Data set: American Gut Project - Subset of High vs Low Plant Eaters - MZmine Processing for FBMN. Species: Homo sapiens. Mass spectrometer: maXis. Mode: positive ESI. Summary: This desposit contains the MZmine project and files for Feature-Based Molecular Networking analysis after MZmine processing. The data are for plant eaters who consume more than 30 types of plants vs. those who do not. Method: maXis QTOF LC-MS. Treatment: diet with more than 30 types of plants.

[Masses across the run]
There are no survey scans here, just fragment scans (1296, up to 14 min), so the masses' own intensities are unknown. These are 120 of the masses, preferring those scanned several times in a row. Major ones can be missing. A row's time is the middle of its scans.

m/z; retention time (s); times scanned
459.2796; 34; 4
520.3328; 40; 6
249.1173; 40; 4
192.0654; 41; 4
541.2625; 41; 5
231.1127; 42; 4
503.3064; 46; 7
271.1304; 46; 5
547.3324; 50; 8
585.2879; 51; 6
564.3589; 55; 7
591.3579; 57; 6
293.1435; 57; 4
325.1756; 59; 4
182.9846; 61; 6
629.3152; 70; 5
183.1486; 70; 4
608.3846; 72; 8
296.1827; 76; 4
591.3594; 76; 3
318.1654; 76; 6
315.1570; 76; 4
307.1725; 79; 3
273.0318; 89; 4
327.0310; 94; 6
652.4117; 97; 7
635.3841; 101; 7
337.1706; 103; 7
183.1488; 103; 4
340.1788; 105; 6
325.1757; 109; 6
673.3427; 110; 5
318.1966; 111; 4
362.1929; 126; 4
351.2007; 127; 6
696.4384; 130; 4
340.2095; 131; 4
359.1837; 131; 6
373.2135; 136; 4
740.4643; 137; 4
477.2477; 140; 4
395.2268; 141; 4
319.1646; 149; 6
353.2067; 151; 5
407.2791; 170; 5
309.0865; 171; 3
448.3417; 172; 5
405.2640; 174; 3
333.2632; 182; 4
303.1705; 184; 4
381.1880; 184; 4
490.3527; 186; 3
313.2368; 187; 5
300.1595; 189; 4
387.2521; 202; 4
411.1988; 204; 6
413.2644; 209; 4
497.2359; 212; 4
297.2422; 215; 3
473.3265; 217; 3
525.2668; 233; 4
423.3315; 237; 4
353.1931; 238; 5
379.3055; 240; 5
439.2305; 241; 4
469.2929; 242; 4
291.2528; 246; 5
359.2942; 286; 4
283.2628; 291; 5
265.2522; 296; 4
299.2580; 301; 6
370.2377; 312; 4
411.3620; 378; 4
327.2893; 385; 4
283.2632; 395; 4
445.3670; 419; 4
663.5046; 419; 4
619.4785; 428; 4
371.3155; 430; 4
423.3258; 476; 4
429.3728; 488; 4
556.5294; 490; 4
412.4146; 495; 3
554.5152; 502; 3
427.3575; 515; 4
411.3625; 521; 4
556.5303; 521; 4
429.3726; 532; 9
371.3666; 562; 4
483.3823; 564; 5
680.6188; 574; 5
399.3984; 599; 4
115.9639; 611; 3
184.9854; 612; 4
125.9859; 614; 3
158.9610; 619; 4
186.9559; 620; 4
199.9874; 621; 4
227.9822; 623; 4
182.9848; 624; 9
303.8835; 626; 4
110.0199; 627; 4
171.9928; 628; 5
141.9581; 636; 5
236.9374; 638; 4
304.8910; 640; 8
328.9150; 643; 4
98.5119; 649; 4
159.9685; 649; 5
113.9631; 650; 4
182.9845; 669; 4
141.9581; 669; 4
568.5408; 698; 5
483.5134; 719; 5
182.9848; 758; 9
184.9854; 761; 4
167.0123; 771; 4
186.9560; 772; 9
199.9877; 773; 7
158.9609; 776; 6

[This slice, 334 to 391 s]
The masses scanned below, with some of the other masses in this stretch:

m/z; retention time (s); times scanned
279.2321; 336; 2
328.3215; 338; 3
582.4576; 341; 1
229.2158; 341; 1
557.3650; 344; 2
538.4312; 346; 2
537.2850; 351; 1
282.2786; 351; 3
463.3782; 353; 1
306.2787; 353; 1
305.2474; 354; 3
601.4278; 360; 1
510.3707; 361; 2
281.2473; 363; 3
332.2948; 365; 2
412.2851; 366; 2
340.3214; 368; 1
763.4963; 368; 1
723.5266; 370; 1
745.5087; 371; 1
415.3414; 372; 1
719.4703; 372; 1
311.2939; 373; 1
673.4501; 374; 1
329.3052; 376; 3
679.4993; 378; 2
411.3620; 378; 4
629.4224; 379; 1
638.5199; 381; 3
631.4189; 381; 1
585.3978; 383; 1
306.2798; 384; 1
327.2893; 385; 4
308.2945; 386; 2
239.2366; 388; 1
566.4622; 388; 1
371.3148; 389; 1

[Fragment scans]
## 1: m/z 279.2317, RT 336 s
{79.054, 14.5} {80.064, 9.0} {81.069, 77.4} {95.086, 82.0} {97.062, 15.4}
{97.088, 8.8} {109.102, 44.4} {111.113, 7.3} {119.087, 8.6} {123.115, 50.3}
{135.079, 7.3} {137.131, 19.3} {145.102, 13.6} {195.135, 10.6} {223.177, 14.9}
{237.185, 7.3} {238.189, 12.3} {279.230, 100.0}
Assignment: Ion formula C18H31O2+; adduct and structure open. Confidence 1.00.
Annotated peaks:
- 279.230: precursor
- 237.185: C15H25O2+ (C3H6 lost)
- 135.079: C9H11O+ (C9H20O lost)
- 109.102: C8H13+ (C10H18O2 lost)
- 95.086: C7H11+ (C11H20O2 lost)
- 81.069: C6H9+ (C12H22O2 lost)
- 79.054: C6H7+

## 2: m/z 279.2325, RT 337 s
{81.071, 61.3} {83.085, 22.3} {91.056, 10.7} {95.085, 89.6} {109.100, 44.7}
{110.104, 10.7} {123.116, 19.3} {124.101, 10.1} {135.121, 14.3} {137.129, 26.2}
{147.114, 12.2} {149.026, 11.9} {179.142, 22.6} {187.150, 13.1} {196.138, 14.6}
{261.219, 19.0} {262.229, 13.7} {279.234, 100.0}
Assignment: Fragments with one fitting formula: 123.116 C9H15+, 109.100 C8H13+, 95.085 C7H11+, 83.085 C6H11+.

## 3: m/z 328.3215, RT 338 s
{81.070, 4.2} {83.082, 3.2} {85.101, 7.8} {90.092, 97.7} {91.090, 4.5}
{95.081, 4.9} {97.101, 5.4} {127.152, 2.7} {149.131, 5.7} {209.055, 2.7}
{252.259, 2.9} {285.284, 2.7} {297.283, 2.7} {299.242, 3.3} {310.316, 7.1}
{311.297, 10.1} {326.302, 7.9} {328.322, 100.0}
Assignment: Tentatively NAE 18:0, CCCCCCCCCCCCCCCCCC(=O)NCCO or a related isomer (C20H41NO2, [M+H]+). A better scan would help confirm this. Confidence 0.63.
Annotated peaks:
- 328.322: precursor
- 97.101: C7H13+
- 90.092: C4H12NO+
- 85.101: C6H13+
- 81.070: C6H9+

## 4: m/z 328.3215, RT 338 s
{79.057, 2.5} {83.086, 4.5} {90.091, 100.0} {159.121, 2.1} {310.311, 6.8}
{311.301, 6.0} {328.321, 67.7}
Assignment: Tentatively NAE 18:0, CCCCCCCCCCCCCCCCCC(=O)NCCO or a related isomer (C20H41NO2, [M+H]+). A better scan would help confirm this. Confidence 0.63.
Annotated peaks:
- 328.321: precursor
- 90.091: C4H12NO+
- 83.086: C6H11+

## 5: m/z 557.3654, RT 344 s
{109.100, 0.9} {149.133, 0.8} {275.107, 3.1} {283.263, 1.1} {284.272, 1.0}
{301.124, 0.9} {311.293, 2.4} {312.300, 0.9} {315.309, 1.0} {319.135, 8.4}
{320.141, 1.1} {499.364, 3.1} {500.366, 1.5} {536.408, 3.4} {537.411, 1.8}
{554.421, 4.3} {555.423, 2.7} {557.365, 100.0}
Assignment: Ion formula C28H54NaO9+; adduct and structure open. A better scan would help confirm this.

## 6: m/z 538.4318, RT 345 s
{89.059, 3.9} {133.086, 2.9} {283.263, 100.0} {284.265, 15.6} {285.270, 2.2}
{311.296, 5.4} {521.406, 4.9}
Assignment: Likely CCCCCCCCCCCCCCCC(=O)OCCOCCOCCOCCOCCOCCO or a close isomer (C28H56O8, [M+NH4]+). Confidence 0.72. Class: Fatty Acyls.
Annotated peaks:
- 283.263: C18H35O2+

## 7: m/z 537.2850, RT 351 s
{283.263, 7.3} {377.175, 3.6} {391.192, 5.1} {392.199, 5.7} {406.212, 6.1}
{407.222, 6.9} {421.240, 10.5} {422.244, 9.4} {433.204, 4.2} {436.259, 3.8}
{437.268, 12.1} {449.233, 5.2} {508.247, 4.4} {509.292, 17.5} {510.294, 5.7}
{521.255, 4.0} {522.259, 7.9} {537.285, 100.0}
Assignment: Ion C33H37N4O3+, likely [M+H]+ of C33H36N4O3; structure open. Confidence 0.80. Class: Tetrapyrroles and derivatives.
Annotated peaks:
- 537.285: precursor
- 521.255: C32H33N4O3+ (CH4 lost)
- 449.233: C29H29N4O+ (C4H8O2 lost)
- 437.268: C29H33N4+ (C4H4O3 lost)
- 433.204: C30H27NO2+•
- 422.244: C25H32N3O3+ (C8H5N lost)
- 421.240: C30H31NO+•
- 407.222: C27H27N4+ (C6H10O3 lost)
- 406.212: C24H28N3O3+ (C9H9N lost)
- 391.192: C26H23N4+ (C7H14O3 lost)
- 377.175: C25H21N4+ (C8H16O3 lost)

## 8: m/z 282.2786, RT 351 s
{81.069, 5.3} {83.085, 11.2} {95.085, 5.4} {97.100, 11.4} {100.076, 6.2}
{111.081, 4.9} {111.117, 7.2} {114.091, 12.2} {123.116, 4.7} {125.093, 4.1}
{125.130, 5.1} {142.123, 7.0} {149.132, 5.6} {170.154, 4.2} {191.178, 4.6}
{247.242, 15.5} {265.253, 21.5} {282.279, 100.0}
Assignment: A weak lead: FA 18:1 amide, C18H35NO, [M+H]+. Confidence 0.52.
Annotated peaks:
- 282.279: precursor
- 265.253: C18H33O+ (NH3 lost)
- 247.242: C18H31+ (H2O + NH3 lost)
- 170.154: C10H20NO+ (C8H16 lost)
- 149.132: C11H17+
- 142.123: C8H16NO+ (C10H20 lost)
- 123.116: C9H15+ (C9H21NO lost)
- 114.091: C6H12NO+ (C12H24 lost)
- 111.117: C8H15+ (C10H21NO lost)
- 111.081: C7H11O+ (C11H25N lost)
- 100.076: C5H10NO+ (C13H26 lost)
- 97.100: C7H13+ (C11H23NO lost)
- 95.085: C7H11+ (C11H25NO lost)
- 83.085: C6H11+ (C12H25NO lost)
- 81.069: C6H9+

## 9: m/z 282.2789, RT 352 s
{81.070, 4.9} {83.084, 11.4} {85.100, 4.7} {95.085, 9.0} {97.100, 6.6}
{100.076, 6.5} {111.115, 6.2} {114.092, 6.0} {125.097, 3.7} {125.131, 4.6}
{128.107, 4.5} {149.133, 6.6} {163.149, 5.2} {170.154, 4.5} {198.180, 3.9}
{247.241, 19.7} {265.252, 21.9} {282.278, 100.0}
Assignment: Lipid FA 18:1 amide (C18H35NO, [M+H]+); chains and positions are not fixed. Confidence 0.95.
Annotated peaks:
- 282.278: precursor
- 265.252: C18H33O+ (NH3 lost)
- 247.241: C18H31+ (H2O + NH3 lost)
- 170.154: C10H20NO+ (C8H16 lost)
- 128.107: C7H14NO+ (C11H22 lost)
- 100.076: C5H10NO+ (C13H26 lost)
- 97.100: C7H13+ (C11H23NO lost)
- 95.085: C7H11+ (C11H25NO lost)
- 81.070: C6H9+

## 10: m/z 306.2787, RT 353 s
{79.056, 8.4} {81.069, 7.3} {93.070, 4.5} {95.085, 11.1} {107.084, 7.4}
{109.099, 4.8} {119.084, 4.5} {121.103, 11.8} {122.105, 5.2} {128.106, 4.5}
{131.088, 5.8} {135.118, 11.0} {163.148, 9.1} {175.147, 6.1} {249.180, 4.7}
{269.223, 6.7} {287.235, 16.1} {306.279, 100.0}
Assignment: Ion formula probably C20H36NO+.

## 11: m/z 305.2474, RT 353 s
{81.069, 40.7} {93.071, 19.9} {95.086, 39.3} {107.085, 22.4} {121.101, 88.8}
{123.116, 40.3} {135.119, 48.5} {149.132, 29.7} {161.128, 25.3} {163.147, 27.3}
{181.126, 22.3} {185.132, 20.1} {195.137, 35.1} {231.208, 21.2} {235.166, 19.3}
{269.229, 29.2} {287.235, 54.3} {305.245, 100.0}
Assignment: Ion formula C20H33O2+; adduct and structure open. Confidence 1.00.
Annotated peaks:
- 305.245: precursor
- 287.235: C20H31O+ (H2O lost)
- 195.137: C12H19O2+ (C8H14 lost)
- 163.147: C12H19+ (C8H14O2 lost)
- 149.132: C11H17+ (C9H16O2 lost)
- 123.116: C9H15+ (C11H18O2 lost)
- 121.101: C9H13+ (C11H20O2 lost)
- 107.085: C8H11+ (C12H22O2 lost)
- 95.086: C7H11+
- 81.069: C6H9+

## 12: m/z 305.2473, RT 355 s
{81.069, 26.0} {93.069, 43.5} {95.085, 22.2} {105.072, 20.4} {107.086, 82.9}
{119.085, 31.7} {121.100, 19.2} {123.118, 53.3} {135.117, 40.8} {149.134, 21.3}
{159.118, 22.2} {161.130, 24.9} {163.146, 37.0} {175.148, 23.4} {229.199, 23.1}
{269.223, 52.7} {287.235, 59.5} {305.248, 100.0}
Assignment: Ion formula C20H33O2+; adduct and structure open.

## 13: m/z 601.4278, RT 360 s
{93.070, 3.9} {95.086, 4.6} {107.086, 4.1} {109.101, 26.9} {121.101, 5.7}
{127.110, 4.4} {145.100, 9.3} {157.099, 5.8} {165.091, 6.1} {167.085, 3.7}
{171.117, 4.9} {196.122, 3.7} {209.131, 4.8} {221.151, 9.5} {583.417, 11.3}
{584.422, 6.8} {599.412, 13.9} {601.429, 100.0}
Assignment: Neutral losses: H2O to 583.417. Fragments with one fitting formula: 145.100 C11H13+, 121.101 C9H13+, 109.101 C8H13+, 95.086 C7H11+, 93.070 C7H9+.

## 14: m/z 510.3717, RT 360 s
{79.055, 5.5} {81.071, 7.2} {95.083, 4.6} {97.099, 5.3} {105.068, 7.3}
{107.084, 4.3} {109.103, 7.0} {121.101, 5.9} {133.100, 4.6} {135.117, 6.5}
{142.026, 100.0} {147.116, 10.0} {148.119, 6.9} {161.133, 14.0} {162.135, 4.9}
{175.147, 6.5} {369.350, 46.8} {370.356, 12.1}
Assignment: Likely CC(C)CCCC(C)C1CCC2C3CC=C4CC(OP(=O)(O)OCCN)CCC4(C)C3CCC12C or a close isomer (C29H52NO4P, [M+H]+). Confidence 0.74. Class: Steroids and steroid derivatives.
Annotated peaks:
- 369.350: C27H45+ (C2H8NO4P lost)
- 175.147: C13H19+
- 161.133: C12H17+
- 147.116: C11H15+
- 142.026: C2H9NO4P+
- 135.117: C10H15+
- 133.100: C10H13+
- 121.101: C9H13+
- 107.084: C8H11+
- 79.055: C6H7+
Possible structures for C29H52NO4P [M+H]+ (probability):
- CC(C)CCCC(C)C1CCC2C3CC=C4CC(OP(=O)(O)OCCN)CCC4(C)C3CCC12C (0.34)
- other (0.66)

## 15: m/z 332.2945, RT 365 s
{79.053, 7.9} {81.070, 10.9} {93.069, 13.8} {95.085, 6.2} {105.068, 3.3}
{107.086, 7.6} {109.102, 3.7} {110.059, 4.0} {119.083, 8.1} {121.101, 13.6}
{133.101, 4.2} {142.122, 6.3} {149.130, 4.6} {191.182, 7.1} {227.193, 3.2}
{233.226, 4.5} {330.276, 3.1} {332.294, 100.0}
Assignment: Ion formula C22H38NO+; adduct and structure open. Confidence 0.98.
Annotated peaks:
- 332.294: precursor
- 233.226: C17H29+ (C5H9NO lost)
- 142.122: C8H16NO+ (C14H22 lost)
- 133.101: C10H13+ (C12H25NO lost)
- 121.101: C9H13+
- 110.059: C6H8NO+
- 109.102: C8H13+
- 107.086: C8H11+
- 95.085: C7H11+
- 93.069: C7H9+
- 81.070: C6H9+

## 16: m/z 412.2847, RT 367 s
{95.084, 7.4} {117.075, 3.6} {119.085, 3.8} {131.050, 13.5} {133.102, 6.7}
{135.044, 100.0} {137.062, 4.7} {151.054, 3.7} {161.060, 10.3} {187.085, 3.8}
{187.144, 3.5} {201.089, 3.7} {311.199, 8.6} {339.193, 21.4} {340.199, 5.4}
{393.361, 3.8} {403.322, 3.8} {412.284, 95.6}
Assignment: Ion formula C26H38NO3+; adduct and structure open. Confidence 0.99. Class: Benzodioxoles.
Annotated peaks:
- 412.284: precursor
- 311.199: C21H27O2+ (C5H11NO lost)
- 161.060: C10H9O2+
- 135.044: C8H7O2+
- 131.050: C9H7O+

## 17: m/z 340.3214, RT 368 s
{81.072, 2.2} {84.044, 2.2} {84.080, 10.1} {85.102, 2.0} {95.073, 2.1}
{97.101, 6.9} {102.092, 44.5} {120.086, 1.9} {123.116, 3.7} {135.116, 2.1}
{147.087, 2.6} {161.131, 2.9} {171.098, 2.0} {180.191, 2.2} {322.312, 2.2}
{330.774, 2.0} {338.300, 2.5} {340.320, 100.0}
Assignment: Ion C21H42NO2+, likely [M+H]+ of C21H41NO2; structure open. Confidence 0.76.
Annotated peaks:
- 340.320: precursor
- 135.116: C10H15+
- 123.116: C9H15+
- 102.092: C5H12NO+
- 97.101: C7H13+
- 85.102: C6H13+
- 84.080: C5H10N+
- 84.044: C4H6NO+
Possible structures for C21H41NO2 [M+H]+ (probability):
- N-(2-oxopentan-3-yl)hexadecanamide, CCCCCCCCCCCCCCCC(=O)NC(CC)C(C)=O (0.14)
- N-(4-oxopentyl)hexadecanamide, CCCCCCCCCCCCCCCC(=O)NCCCC(C)=O (0.12)
- other (0.74)

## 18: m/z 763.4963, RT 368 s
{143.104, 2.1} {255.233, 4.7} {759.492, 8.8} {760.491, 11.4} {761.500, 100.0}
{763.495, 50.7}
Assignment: Ion formula probably C38H74NaO13+. What was isolated is the M+2 isotope of that ion. Confidence 0.56.

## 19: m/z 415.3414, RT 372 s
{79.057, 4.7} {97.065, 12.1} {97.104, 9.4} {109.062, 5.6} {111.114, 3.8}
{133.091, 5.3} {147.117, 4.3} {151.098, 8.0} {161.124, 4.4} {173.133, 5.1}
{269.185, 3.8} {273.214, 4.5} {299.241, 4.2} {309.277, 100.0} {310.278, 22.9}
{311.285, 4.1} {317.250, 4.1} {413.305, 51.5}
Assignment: Ion C24H47O5+, likely [M+H]+ of C24H46O5; structure open. Confidence 0.80. Class: Fatty Acyls.
Annotated peaks:
- 309.277: C20H37O2+ (C4H10O3 lost)
- 147.117: C11H15+
- 97.065: C6H9O+
Possible structures for C24H46O5 [M+H]+ (probability):
- 2-[2-(2-hydroxyethoxy)ethoxy]ethyl (Z)-octadec-9-enoate, CCCCCCCCC=CCCCCCCCC(=O)OCCOCCOCCO (0.44)
- other (0.56)

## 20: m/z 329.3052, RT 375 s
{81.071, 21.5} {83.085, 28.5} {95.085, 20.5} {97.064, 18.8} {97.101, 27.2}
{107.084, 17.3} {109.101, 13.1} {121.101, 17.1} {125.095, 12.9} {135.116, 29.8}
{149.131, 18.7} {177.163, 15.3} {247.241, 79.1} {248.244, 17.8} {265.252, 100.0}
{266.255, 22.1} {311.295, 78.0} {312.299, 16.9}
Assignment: Ion C20H41O3+, likely [M+H]+ of C20H40O3; structure open. Confidence 0.98. Class: Fatty Acyls.
Annotated peaks:
- 265.252: C18H33O+
- 247.241: C18H31+
- 177.163: C13H21+
- 135.116: C10H15+
- 125.095: C8H13O+
- 121.101: C9H13+
- 109.101: C8H13+
- 97.101: C7H13+
- 97.064: C6H9O+
- 95.085: C7H11+
- 83.085: C6H11+
- 81.071: C6H9+
Possible structures for C20H40O3 [M+H]+ (probability):
- ethyl 12-hydroxyoctadecanoate, CCCCCCC(O)CCCCCCCCCCC(=O)OCC (0.09)
- ethyl 10-hydroxyoctadecanoate, CCCCCCCCC(O)CCCCCCCCC(=O)OCC (0.07)
- ethyl 9-hydroxyoctadecanoate, CCCCCCCCCC(O)CCCCCCCC(=O)OCC (0.06)
- other (0.78)

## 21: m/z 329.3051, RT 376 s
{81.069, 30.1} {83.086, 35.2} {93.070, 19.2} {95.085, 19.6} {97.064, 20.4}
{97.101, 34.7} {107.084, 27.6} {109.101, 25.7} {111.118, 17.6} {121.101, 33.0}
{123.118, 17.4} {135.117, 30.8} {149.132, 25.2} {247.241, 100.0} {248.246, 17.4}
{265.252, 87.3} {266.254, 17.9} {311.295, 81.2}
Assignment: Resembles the [M+H]+ spectrum of FA 18:1 ethyl ester (m/z 311.2945); the precursor differs by +H2O. 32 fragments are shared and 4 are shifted. That gives C20H41O3+. Reads as water added: a hydrated form, or a less dehydrated ion of the same compound. The link is tentative.
Annotated peaks:
- 311.295: C20H39O2+ (H2O lost)
- 265.252: C18H33O+
- 247.241: C18H31+
- 149.132: C11H17+
- 135.117: C10H15+
- 121.101: C9H13+
- 109.101: C8H13+
- 107.084: C8H11+
- 97.101: C7H13+
- 97.064: C6H9O+
- 95.085: C7H11+
- 93.070: C7H9+
- 83.086: C6H11+
- 81.069: C6H9+

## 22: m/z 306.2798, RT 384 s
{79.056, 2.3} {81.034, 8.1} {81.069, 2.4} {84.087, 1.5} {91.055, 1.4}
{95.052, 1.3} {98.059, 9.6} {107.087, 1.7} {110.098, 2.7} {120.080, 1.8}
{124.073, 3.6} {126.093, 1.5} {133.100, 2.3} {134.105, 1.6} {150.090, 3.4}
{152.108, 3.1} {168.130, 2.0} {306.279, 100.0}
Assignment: Fragments with one fitting formula: 133.100 C10H13+, 120.080 C8H10N+, 98.059 C5H8NO+, 91.055 C7H7+, 81.034 C5H5O+.

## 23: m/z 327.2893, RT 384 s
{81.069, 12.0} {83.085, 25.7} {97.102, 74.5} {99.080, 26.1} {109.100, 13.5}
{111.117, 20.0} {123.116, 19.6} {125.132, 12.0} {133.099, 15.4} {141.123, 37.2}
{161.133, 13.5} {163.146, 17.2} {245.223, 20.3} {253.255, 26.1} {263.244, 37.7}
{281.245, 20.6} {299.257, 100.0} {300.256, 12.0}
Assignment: Ion formula C20H39O3+; adduct and structure open. Confidence 0.95.
Annotated peaks:
- 299.257: C18H35O3+ (C2H4 lost)
- 125.132: C9H17+
- 123.116: C9H15+
- 111.117: C8H15+
- 109.100: C8H13+
- 99.080: C6H11O+
- 97.102: C7H13+
- 83.085: C6H11+
- 81.069: C6H9+

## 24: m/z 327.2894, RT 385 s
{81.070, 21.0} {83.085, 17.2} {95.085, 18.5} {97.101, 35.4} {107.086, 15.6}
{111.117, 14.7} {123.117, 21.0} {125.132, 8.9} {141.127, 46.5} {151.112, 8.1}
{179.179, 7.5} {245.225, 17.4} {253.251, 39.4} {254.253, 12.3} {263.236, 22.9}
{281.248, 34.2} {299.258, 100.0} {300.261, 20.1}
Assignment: Ion C20H39O3+, likely [M+H]+ of C20H38O3; structure open. Confidence 0.97.
Annotated peaks:
- 299.258: C18H35O3+ (C2H4 lost)
- 281.248: C18H33O2+ (C2H6O lost)
- 263.236: C18H31O+
- 245.225: C18H29+
- 179.179: C13H23+ (C7H16O3 lost)
- 151.112: C10H15O+
- 141.127: C9H17O+ (C11H22O2 lost)
- 125.132: C9H17+
- 123.117: C9H15+
- 111.117: C8H15+
- 107.086: C8H11+
- 97.101: C7H13+
- 95.085: C7H11+
- 83.085: C6H11+
- 81.070: C6H9+
Possible structures for C20H38O3 [M+H]+ (probability):
- ethyl 10-oxooctadecanoate, CCCCCCCCC(=O)CCCCCCCCC(=O)OCC (0.25)
- other (0.75)

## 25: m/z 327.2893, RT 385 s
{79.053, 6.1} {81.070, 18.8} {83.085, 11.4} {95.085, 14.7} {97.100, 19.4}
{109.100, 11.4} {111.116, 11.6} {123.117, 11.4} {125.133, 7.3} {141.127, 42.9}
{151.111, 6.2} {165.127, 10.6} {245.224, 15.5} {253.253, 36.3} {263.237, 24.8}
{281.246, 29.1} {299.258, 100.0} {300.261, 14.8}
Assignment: Ion C20H39O3+, likely [M+H]+ of C20H38O3; structure open. Confidence 0.98.
Annotated peaks:
- 299.258: C18H35O3+ (C2H4 lost)
- 281.246: C18H33O2+ (C2H6O lost)
- 263.237: C18H31O+
- 165.127: C11H17O+
- 151.111: C10H15O+
- 141.127: C9H17O+ (C11H22O2 lost)
- 125.133: C9H17+
- 123.117: C9H15+
- 111.116: C8H15+
- 109.100: C8H13+
- 97.100: C7H13+
- 95.085: C7H11+
- 83.085: C6H11+
- 81.070: C6H9+
- 79.053: C6H7+
Possible structures for C20H38O3 [M+H]+ (probability):
- ethyl 10-oxooctadecanoate, CCCCCCCCC(=O)CCCCCCCCC(=O)OCC (0.25)
- other (0.75)

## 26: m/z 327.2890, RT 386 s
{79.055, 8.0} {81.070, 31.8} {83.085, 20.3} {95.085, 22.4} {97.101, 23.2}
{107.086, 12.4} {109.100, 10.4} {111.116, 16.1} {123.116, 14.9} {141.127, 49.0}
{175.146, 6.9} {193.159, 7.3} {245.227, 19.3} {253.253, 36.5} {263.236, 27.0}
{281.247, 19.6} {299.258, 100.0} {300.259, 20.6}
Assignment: Ion C20H39O3+, likely [M+H]+ of C20H38O3; structure open. Confidence 0.98.
Annotated peaks:
- 299.258: C18H35O3+ (C2H4 lost)
- 281.247: C18H33O2+ (C2H6O lost)
- 263.236: C18H31O+
- 245.227: C18H29+
- 141.127: C9H17O+ (C11H22O2 lost)
- 123.116: C9H15+
- 111.116: C8H15+
- 109.100: C8H13+
- 107.086: C8H11+
- 97.101: C7H13+
- 95.085: C7H11+
- 83.085: C6H11+
- 81.070: C6H9+
- 79.055: C6H7+
Possible structures for C20H38O3 [M+H]+ (probability):
- ethyl 10-oxooctadecanoate, CCCCCCCCC(=O)CCCCCCCCC(=O)OCC (0.25)
- other (0.75)

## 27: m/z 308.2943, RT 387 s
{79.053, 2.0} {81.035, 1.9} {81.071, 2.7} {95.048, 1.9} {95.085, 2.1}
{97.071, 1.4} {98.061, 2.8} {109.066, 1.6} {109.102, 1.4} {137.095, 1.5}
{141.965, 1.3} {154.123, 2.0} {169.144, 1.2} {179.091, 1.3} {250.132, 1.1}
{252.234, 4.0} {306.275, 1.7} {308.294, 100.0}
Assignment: Ion formula C20H38NO+; adduct and structure open.

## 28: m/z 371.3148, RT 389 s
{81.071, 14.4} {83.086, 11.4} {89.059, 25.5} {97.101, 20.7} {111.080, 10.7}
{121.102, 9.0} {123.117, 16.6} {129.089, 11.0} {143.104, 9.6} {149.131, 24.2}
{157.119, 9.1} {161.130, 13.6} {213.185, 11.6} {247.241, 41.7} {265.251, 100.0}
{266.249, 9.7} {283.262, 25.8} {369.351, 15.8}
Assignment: Formula candidates: C22H43O4+, score 0.56. The first would be C22H42O4 as [M+H]+. Assuming C22H43O4+: fragment formulas: 283.262 C18H35O2+, 265.251 C18H33O+, 213.185 C13H25O2+, 123.117 C9H15+, 111.080 C7H11O+, 97.101 C7H13+, 83.086 C6H11+.

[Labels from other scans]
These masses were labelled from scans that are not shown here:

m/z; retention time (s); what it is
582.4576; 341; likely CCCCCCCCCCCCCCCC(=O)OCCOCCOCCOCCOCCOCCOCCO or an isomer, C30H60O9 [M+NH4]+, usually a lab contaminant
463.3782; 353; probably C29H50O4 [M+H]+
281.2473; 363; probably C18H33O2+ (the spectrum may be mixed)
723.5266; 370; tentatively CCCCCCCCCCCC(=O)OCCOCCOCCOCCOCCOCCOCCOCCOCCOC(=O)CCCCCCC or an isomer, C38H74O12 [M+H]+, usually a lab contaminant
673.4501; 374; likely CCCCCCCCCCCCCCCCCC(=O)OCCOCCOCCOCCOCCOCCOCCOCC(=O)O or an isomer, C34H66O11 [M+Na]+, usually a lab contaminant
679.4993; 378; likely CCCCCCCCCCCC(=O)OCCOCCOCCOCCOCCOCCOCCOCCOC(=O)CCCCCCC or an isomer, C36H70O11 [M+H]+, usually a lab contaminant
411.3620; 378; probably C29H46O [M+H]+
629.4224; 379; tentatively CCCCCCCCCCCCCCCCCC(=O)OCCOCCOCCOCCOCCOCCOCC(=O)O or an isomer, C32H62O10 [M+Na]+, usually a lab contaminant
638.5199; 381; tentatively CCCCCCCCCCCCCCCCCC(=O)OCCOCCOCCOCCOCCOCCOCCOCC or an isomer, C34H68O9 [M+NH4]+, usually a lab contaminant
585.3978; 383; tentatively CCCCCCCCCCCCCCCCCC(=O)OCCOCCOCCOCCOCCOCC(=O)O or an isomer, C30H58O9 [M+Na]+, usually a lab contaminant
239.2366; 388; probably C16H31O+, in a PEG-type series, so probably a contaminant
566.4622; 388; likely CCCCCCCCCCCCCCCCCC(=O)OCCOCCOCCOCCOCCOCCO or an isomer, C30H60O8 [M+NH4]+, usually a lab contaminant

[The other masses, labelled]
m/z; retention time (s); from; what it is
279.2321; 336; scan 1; C18H31O2+
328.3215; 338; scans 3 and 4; tentatively NAE 18:0 or an isomer, C20H41NO2 [M+H]+
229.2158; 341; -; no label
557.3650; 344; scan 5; probably C28H54NaO9+
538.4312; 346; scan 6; likely CCCCCCCCCCCCCCCC(=O)OCCOCCOCCOCCOCCOCCO or an isomer, C28H56O8 [M+NH4]+, usually a lab contaminant
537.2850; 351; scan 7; probably C33H36N4O3 [M+H]+
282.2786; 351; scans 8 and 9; FA 18:1 amide, C18H35NO [M+H]+, usually a lab contaminant
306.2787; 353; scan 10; tentatively C20H36NO+
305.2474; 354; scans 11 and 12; C20H33O2+
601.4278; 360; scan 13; no label
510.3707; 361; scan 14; likely CC(C)CCCC(C)C1CCC2C3CC=C4CC(OP(=O)(O)OCCN)CCC4(C)C3CCC12C or an isomer, C29H52NO4P [M+H]+
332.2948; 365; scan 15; C22H38NO+
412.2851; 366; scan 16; C26H38NO3+
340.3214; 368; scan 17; probably C21H41NO2 [M+H]+
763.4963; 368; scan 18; perhaps an isotope peak of C38H74NaO13+
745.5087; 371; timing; probably [M+Na]+ of the molecule that gives 723.5266 (C38H74O12), usually a lab contaminant
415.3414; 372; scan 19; probably C24H46O5 [M+H]+, in a PEG-type series, so probably a contaminant
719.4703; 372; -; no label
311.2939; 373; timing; probably [M+H-H2O]+ of the molecule that gives 329.3052 (C20H40O3)
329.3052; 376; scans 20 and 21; probably C20H40O3 [M+H]+
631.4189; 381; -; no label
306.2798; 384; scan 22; no label
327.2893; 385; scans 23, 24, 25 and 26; probably C20H38O3 [M+H]+, in a PEG-type series, so probably a contaminant
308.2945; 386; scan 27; probably C20H38NO+
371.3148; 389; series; probably an ethoxylated polymer, in a series 44.026 Da apart in neutral mass

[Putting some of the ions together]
- At 370 s, 2 masses probably come from one molecule, tentatively CCCCCCCCCCCC(=O)OCCOCCOCCOCCOCCOCCOCCOCCOCCOC(=O)CCCCCCC or an isomer (C38H74O12), usually a lab contaminant: 723.5266 [M+H]+ and 745.5087 [M+Na]+.
- At 376 s, 2 masses probably come from one molecule, C20H40O3: 329.3052 [M+H]+ and 311.2939 [M+H-H2O]+.